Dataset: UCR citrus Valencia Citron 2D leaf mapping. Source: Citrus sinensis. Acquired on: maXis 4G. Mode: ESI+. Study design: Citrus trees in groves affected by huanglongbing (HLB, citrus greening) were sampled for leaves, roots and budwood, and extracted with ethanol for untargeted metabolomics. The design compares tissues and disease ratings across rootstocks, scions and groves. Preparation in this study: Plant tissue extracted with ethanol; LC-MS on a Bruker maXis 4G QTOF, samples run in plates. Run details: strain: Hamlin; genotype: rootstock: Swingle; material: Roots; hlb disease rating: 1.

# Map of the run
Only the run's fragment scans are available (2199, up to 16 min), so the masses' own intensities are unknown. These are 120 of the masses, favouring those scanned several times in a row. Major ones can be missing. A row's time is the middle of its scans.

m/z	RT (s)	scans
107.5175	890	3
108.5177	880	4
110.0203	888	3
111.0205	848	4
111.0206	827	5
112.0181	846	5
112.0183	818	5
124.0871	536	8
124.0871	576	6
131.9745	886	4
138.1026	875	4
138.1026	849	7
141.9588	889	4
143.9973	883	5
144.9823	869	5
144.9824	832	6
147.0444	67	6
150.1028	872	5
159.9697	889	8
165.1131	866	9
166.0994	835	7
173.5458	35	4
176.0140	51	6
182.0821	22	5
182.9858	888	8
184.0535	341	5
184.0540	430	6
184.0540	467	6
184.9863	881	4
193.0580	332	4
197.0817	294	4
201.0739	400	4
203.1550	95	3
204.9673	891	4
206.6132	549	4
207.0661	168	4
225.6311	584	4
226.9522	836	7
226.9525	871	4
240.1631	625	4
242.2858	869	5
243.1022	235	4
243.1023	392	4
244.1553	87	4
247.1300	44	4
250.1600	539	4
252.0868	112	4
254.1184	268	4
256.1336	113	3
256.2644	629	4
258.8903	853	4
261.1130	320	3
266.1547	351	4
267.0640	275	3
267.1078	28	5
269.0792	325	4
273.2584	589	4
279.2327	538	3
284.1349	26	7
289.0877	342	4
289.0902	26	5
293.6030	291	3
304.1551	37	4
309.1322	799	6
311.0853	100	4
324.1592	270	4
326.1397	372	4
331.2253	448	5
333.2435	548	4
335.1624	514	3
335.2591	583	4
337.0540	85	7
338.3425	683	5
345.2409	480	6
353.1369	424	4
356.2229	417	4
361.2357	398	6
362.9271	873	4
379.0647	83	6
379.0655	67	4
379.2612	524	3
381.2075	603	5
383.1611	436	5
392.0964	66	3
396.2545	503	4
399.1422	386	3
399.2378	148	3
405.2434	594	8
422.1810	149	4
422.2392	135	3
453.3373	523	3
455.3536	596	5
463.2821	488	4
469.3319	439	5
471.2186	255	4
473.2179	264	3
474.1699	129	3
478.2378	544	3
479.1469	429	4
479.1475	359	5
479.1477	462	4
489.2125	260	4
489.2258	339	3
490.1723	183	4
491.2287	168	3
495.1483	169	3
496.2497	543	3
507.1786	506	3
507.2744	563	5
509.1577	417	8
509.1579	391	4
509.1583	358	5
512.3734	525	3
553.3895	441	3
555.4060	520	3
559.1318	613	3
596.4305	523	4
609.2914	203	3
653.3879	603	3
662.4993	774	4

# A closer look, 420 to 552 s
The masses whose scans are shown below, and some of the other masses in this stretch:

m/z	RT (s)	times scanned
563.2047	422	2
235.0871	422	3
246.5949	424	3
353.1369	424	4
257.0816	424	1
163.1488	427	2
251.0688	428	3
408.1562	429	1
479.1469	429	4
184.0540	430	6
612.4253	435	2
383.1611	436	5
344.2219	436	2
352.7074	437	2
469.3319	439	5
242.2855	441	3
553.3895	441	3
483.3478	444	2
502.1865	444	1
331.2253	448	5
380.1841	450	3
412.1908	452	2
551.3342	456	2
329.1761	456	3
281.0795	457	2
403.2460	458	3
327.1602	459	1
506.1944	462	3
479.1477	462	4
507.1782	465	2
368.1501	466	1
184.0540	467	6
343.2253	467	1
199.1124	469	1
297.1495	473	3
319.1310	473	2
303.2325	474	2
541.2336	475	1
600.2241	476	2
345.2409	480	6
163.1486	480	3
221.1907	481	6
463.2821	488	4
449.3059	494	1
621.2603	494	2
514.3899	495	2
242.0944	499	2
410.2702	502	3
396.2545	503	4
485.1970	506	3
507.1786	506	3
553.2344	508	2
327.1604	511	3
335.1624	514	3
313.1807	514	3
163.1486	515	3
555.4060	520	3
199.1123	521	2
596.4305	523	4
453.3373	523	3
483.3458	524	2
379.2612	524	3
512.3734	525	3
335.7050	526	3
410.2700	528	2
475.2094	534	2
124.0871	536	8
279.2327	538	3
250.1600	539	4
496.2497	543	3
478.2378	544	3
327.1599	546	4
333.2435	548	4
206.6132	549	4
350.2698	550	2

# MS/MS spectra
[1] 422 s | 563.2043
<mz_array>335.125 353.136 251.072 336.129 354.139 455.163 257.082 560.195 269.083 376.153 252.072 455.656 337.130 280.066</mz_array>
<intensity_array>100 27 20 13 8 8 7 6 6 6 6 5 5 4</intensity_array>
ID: C33H32NaO7+; most likely C33H32O7 as [M+Na]+. No structure assigned.
Annotated peaks: 269.083: C16H13O4+; 257.082: C15H13O4+; 251.072: C16H11O3+

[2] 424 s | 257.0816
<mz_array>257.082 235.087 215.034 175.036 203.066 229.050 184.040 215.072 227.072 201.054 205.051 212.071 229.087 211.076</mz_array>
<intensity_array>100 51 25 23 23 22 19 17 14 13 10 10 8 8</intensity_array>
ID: The ion is C15H13O4+.

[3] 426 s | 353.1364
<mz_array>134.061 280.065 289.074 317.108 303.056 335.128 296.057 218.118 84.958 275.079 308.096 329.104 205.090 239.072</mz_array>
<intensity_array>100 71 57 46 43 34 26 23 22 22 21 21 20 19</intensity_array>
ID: Tentative composition C21H21O5+. This scan alone may not settle the call. Much of the strong signal is not assigned to this ion.

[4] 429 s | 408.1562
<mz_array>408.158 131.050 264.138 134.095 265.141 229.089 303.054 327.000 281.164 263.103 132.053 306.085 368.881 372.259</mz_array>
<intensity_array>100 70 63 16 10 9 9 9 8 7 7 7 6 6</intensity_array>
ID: C25H23NNaO3+; most likely C25H23NO3 as [M+Na]+. No structure assigned. This scan alone may not settle the call.
Annotated peaks: 408.158: precursor; 263.103: C16H16NaO2+ (loss of C9H7NO); 134.095: C7H13NNa+; 131.050: C9H7O+

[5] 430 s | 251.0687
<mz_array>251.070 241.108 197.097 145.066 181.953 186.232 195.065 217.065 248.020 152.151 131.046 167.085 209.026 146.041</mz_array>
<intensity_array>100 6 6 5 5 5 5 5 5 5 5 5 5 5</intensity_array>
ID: The ion is C14H12NaO3+. Another ion of the same compound would help confirm this.

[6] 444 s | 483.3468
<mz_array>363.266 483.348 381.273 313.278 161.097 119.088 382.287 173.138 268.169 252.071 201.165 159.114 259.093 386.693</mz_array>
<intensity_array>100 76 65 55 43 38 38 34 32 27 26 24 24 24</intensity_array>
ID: Tentative composition C31H47O4+. Much of the strong signal is not assigned to this ion.

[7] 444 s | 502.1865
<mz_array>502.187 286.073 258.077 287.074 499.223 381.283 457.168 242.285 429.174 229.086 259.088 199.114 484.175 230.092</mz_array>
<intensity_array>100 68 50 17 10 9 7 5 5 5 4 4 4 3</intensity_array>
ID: Formula candidates: C21H32N3O9S+, score 0.11.

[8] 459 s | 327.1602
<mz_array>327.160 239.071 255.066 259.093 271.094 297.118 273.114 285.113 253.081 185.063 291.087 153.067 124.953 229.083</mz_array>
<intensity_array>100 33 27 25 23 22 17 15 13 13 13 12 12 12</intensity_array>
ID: C20H23O4+; most likely C20H22O4 as [M+H]+. No structure assigned. Much of the strong signal is not assigned to this ion.

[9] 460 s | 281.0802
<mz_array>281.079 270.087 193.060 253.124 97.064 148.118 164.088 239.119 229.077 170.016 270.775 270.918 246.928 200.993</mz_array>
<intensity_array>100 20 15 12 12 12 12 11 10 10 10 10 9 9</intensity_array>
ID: Tentative composition C15H14NaO4+. Another ion of the same compound would help confirm this.

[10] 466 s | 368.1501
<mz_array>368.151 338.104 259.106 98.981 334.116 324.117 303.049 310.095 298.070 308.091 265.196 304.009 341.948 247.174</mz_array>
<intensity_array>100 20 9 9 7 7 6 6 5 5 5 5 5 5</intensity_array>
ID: The ion is C21H22NO5+. This scan alone may not settle the call.

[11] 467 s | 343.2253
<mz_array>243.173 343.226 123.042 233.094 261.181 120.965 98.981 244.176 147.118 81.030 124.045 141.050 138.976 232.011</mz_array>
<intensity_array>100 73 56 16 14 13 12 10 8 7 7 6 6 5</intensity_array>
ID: Tentative composition C20H32NaO3+.
Annotated peaks: 343.226: precursor; 261.181: C15H26NaO2+ (loss of C5H6O); 147.118: C11H15+ (loss of C9H17NaO3); 123.042: C5H8NaO2+; 81.030: C3H6NaO+

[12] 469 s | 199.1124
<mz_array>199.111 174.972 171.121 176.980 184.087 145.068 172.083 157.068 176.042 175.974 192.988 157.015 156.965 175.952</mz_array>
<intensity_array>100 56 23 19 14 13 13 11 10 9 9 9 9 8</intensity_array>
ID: Tentative composition C14H15O+. This scan alone may not settle the call.

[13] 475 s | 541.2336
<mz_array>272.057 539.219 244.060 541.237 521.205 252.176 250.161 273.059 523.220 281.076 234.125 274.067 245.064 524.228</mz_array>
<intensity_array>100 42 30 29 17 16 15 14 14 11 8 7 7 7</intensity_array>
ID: Formula candidates: C32H33N2O6+, score 0.55; C24H37N4O8S+, score 0.11. If right, neutral C32H32N2O6, [M+H]+. Assuming C32H33N2O6+: assigned product ions: 523.220 C32H31N2O5+, 281.076 C12H13N2O6+, 272.057 C14H10NO5+, 252.176 C18H22N+, 250.161 C18H20N+, 244.060 C13H10NO4+. Mass differences fit H2O to 523.220.

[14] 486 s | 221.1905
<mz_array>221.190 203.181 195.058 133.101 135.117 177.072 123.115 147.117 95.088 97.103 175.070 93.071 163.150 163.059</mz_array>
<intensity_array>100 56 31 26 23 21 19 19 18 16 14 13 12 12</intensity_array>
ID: The ion is C15H25O+.

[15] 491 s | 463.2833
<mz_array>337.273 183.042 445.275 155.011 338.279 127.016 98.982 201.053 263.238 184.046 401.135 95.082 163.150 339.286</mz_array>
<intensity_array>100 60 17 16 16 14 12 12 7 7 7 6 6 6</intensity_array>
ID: C23H44O7P+; most likely C23H43O7P as [M+H]+. No structure assigned. Likely class: Glycerophospholipids.
Annotated peaks: 445.275: C23H42O6P+ (loss of H2O); 337.273: C21H37O3+ (loss of C2H7O4P); 263.238: C18H31O+; 183.042: C5H12O5P+; 163.150: C12H19+; 155.011: C3H8O5P+; 127.016: C2H8O4P+
Chance of each structure for C23H43O7P [M+H]+: CCCCCC=CCC=CCCCCCCCC(=O)OCC(O)COP(=O)(O)OCC: 0.50; CCCCCC=CCC=CCCCCCCCC(=O)OC(CO)COP(=O)(O)OCC (in silico): 0.03; something else: 0.47

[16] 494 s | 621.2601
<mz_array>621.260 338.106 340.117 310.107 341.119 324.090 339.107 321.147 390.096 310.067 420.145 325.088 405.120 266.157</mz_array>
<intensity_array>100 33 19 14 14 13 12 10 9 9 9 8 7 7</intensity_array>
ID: Formula candidates: C25H41N4O14+, score 0.24.

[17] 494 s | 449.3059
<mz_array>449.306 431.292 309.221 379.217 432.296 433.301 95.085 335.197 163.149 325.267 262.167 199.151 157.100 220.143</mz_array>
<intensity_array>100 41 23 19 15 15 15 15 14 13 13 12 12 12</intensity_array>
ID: Low-mass fragments fit 163.149 C12H19+.

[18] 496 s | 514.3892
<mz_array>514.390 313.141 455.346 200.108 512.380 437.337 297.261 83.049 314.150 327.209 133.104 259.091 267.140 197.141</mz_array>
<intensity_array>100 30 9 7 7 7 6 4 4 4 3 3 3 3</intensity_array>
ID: Tentative composition C32H52NO4+. This scan alone may not settle the call.

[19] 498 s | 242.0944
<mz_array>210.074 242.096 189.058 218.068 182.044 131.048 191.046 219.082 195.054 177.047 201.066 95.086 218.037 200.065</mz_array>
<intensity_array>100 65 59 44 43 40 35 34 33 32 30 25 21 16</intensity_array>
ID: Low-mass fragments fit 95.086 C7H11+.

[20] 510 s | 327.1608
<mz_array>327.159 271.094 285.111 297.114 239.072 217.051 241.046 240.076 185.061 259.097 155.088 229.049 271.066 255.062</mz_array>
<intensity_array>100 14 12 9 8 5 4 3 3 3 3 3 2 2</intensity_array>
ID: C20H23O4+; most likely C20H22O4 as [M+H]+. No structure assigned.
Annotated peaks: 327.159: precursor; 297.114: C18H17O4+ (loss of C2H6); 285.111: C17H17O4+ (loss of C3H6); 271.094: C16H15O4+ (loss of C4H8); 259.097: C15H15O4+ (loss of C5H8); 239.072: C15H11O3+ (loss of C5H12O); 229.049: C13H9O4+ (loss of C7H14); 217.051: C12H9O4+ (loss of C8H14); 185.061: C12H9O2+ (loss of C8H14O2)
Chance of each structure for C20H22O4 [M+H]+: Dentatin, C=CC(C)(C)c1c2c(c(OC)c3ccc(=O)oc13)C=CC(C)(C)O2: 0.15; C=CC(C)(C)c1c(OC)c2c(c3ccc(=O)oc13)OC(C)(C)C=C2: 0.15; something else: 0.70

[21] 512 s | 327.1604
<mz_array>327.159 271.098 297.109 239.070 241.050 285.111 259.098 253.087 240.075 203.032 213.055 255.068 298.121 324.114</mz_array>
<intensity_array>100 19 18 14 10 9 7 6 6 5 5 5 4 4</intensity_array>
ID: C20H23O4+; most likely C20H22O4 as [M+H]+. No structure assigned.
Annotated peaks: 327.159: precursor; 285.111: C17H17O4+ (loss of C3H6); 271.098: C16H15O4+ (loss of C4H8); 259.098: C15H15O4+ (loss of C5H8); 253.087: C16H13O3+ (loss of C4H10O); 241.050: C14H9O4+ (loss of C6H14); 239.070: C15H11O3+ (loss of C5H12O); 213.055: C13H9O3+ (loss of C7H14O)
Chance of each structure for C20H22O4 [M+H]+: Dentatin, C=CC(C)(C)c1c2c(c(OC)c3ccc(=O)oc13)C=CC(C)(C)O2: 0.15; C=CC(C)(C)c1c(OC)c2c(c3ccc(=O)oc13)OC(C)(C)C=C2: 0.15; something else: 0.70

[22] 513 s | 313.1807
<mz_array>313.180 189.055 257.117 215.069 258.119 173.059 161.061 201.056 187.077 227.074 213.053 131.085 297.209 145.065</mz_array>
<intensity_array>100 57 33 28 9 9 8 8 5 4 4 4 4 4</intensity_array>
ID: C20H25O3+; most likely C20H24O3 as [M+H]+. No structure assigned.
Annotated peaks: 313.180: precursor; 257.117: C16H17O3+ (loss of C4H8); 215.069: C13H11O3+ (loss of C7H14); 201.056: C12H9O3+ (loss of C8H16); 189.055: C11H9O3+ (loss of C9H16); 187.077: C12H11O2+ (loss of C8H14O); 173.059: C11H9O2+ (loss of C9H16O); 145.065: C10H9O+ (loss of C10H16O2); 131.085: C10H11+ (loss of C10H14O3)

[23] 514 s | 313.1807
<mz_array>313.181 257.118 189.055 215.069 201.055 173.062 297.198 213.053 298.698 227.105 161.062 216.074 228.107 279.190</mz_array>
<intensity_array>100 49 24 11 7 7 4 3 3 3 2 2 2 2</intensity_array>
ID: C20H25O3+; most likely C20H24O3 as [M+H]+. No structure assigned.
Annotated peaks: 313.181: precursor; 257.118: C16H17O3+ (loss of C4H8); 227.105: C15H15O2+ (loss of C5H10O); 215.069: C13H11O3+ (loss of C7H14); 201.055: C12H9O3+ (loss of C8H16); 189.055: C11H9O3+ (loss of C9H16)

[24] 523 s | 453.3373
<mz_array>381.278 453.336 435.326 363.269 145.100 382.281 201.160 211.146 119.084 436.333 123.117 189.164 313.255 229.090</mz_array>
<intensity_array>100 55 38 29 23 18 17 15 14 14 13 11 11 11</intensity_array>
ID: The ion is C30H45O3+.
Annotated peaks: 453.336: precursor; 435.326: C30H43O2+ (loss of H2O); 381.278: C26H37O2+ (loss of C4H8O); 363.269: C26H35O+ (loss of C4H10O2); 313.255: C22H33O+ (loss of C8H12O2); 189.164: C14H21+; 145.100: C11H13+; 123.117: C9H15+; 119.084: C9H11+

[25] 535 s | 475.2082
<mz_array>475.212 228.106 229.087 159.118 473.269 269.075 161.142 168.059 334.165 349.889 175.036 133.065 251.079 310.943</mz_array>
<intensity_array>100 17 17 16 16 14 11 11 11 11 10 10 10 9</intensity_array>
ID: Tentative composition C27H32NaO6+. Another ion of the same compound would help confirm this.

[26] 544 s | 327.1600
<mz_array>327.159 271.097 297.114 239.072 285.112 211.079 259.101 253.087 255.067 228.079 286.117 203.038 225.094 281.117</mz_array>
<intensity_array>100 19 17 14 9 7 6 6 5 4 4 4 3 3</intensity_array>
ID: C20H23O4+; most likely C20H22O4 as [M+H]+. No structure assigned.
Annotated peaks: 327.159: precursor; 297.114: C18H17O4+ (loss of C2H6); 285.112: C17H17O4+ (loss of C3H6); 281.117: C18H17O3+ (loss of C2H6O); 271.097: C16H15O4+ (loss of C4H8); 255.067: C15H11O4+ (loss of C5H12); 253.087: C16H13O3+ (loss of C4H10O); 239.072: C15H11O3+ (loss of C5H12O)
Chance of each structure for C20H22O4 [M+H]+: Dentatin, C=CC(C)(C)c1c2c(c(OC)c3ccc(=O)oc13)C=CC(C)(C)O2: 0.15; C=CC(C)(C)c1c(OC)c2c(c3ccc(=O)oc13)OC(C)(C)C=C2: 0.15; something else: 0.70

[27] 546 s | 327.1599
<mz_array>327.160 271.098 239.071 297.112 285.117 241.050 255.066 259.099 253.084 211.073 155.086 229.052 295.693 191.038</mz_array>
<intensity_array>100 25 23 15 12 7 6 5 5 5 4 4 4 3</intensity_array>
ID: C20H23O4+; most likely C20H22O4 as [M+H]+. No structure assigned.
Annotated peaks: 327.160: precursor; 297.112: C18H17O4+ (loss of C2H6); 271.098: C16H15O4+ (loss of C4H8); 259.099: C15H15O4+ (loss of C5H8); 255.066: C15H11O4+ (loss of C5H12); 253.084: C16H13O3+ (loss of C4H10O); 241.050: C14H9O4+ (loss of C6H14); 239.071: C15H11O3+ (loss of C5H12O); 229.052: C13H9O4+ (loss of C7H14); 155.086: C12H11+ (loss of C8H12O4)
Chance of each structure for C20H22O4 [M+H]+: Dentatin, C=CC(C)(C)c1c2c(c(OC)c3ccc(=O)oc13)C=CC(C)(C)O2: 0.15; C=CC(C)(C)c1c(OC)c2c(c3ccc(=O)oc13)OC(C)(C)C=C2: 0.15; something else: 0.70

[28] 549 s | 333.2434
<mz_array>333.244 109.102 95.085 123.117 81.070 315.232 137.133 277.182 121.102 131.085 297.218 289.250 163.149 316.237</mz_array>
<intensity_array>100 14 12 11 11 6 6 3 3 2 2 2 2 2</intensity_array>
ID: The ion is C21H33O3+.
Annotated peaks: 333.244: precursor; 315.232: C21H31O2+ (loss of H2O); 277.182: C17H25O3+ (loss of C4H8); 163.149: C12H19+ (loss of C9H14O3); 137.133: C10H17+ (loss of C11H16O3); 131.085: C10H11+; 123.117: C9H15+; 121.102: C9H13+; 109.102: C8H13+; 95.085: C7H11+; 81.070: C6H9+

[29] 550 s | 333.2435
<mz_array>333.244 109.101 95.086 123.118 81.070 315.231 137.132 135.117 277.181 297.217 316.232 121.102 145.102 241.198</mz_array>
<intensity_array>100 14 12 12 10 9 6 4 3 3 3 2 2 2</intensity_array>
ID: The ion is C21H33O3+.
Annotated peaks: 333.244: precursor; 315.231: C21H31O2+ (loss of H2O); 277.181: C17H25O3+ (loss of C4H8); 145.102: C11H13+ (loss of C10H20O3); 137.132: C10H17+ (loss of C11H16O3); 135.117: C10H15+ (loss of C11H18O3); 123.118: C9H15+; 121.102: C9H13+; 109.101: C8H13+; 95.086: C7H11+; 81.070: C6H9+

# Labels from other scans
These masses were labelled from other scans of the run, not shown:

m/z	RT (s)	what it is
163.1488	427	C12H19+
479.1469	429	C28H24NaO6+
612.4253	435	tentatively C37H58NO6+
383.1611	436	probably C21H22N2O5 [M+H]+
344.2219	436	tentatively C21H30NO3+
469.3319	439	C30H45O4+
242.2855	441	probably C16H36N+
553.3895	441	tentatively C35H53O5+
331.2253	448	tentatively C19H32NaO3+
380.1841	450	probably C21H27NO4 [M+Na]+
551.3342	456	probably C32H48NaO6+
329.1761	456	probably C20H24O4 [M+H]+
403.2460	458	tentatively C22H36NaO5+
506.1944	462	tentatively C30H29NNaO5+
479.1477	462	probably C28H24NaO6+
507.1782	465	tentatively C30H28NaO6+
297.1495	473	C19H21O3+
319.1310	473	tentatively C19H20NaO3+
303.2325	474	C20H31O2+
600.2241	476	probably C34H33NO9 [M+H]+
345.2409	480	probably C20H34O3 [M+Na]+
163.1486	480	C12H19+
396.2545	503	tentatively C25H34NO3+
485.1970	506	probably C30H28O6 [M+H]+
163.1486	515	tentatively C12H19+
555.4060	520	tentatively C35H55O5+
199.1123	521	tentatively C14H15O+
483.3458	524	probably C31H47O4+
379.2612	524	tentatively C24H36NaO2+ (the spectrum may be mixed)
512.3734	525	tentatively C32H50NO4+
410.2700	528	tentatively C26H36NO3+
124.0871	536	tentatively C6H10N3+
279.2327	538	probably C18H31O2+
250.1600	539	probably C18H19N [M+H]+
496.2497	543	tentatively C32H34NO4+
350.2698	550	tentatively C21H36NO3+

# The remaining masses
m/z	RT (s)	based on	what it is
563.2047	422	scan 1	probably C33H32O7 [M+Na]+
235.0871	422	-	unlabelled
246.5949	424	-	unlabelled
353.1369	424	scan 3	tentatively C21H21O5+ (the spectrum may be mixed)
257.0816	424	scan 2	probably C15H13O4+
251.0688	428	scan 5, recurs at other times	probably C14H12NaO3+ (perhaps background, or a peak's tail)
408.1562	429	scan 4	probably C25H23NO3 [M+Na]+
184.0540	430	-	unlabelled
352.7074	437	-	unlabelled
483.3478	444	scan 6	tentatively C31H47O4+ (the spectrum may be mixed)
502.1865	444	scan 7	unlabelled
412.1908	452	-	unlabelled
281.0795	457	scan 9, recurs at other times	tentatively C15H14NaO4+ (perhaps background, or a peak's tail)
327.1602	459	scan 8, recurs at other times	probably C20H22O4 [M+H]+ (the spectrum may be mixed) (perhaps background, or a peak's tail)
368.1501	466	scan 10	probably C21H22NO5+
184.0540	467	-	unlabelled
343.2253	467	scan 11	tentatively C20H32NaO3+
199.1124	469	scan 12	tentatively C14H15O+
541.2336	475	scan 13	unlabelled
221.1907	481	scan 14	probably C15H25O+
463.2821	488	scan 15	probably C23H43O7P [M+H]+
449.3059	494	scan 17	unlabelled
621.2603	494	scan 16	unlabelled
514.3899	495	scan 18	tentatively C32H52NO4+
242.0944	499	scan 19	unlabelled
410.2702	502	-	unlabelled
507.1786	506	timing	probably [M+Na]+ of the molecule that gives 485.1970 (C30H28O6)
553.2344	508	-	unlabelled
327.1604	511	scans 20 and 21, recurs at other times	probably C20H22O4 [M+H]+ (perhaps background, or a peak's tail)
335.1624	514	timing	probably [M+Na]+ of the molecule that gives 313.1807 (C20H24O3)
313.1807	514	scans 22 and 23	probably C20H24O3 [M+H]+
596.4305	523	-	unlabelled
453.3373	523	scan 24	C30H45O3+
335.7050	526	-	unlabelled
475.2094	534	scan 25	tentatively C27H32NaO6+
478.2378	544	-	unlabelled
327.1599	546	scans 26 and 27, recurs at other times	probably C20H22O4 [M+H]+ (perhaps background, or a peak's tail)
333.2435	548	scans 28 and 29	C21H33O3+
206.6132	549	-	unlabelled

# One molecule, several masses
- At 506 s, 2 masses probably come from one molecule, C30H28O6: 485.1970 [M+H]+ and 507.1786 [M+Na]+.
- At 514 s, 2 masses probably come from one molecule, C20H24O3: 313.1807 [M+H]+ and 335.1624 [M+Na]+.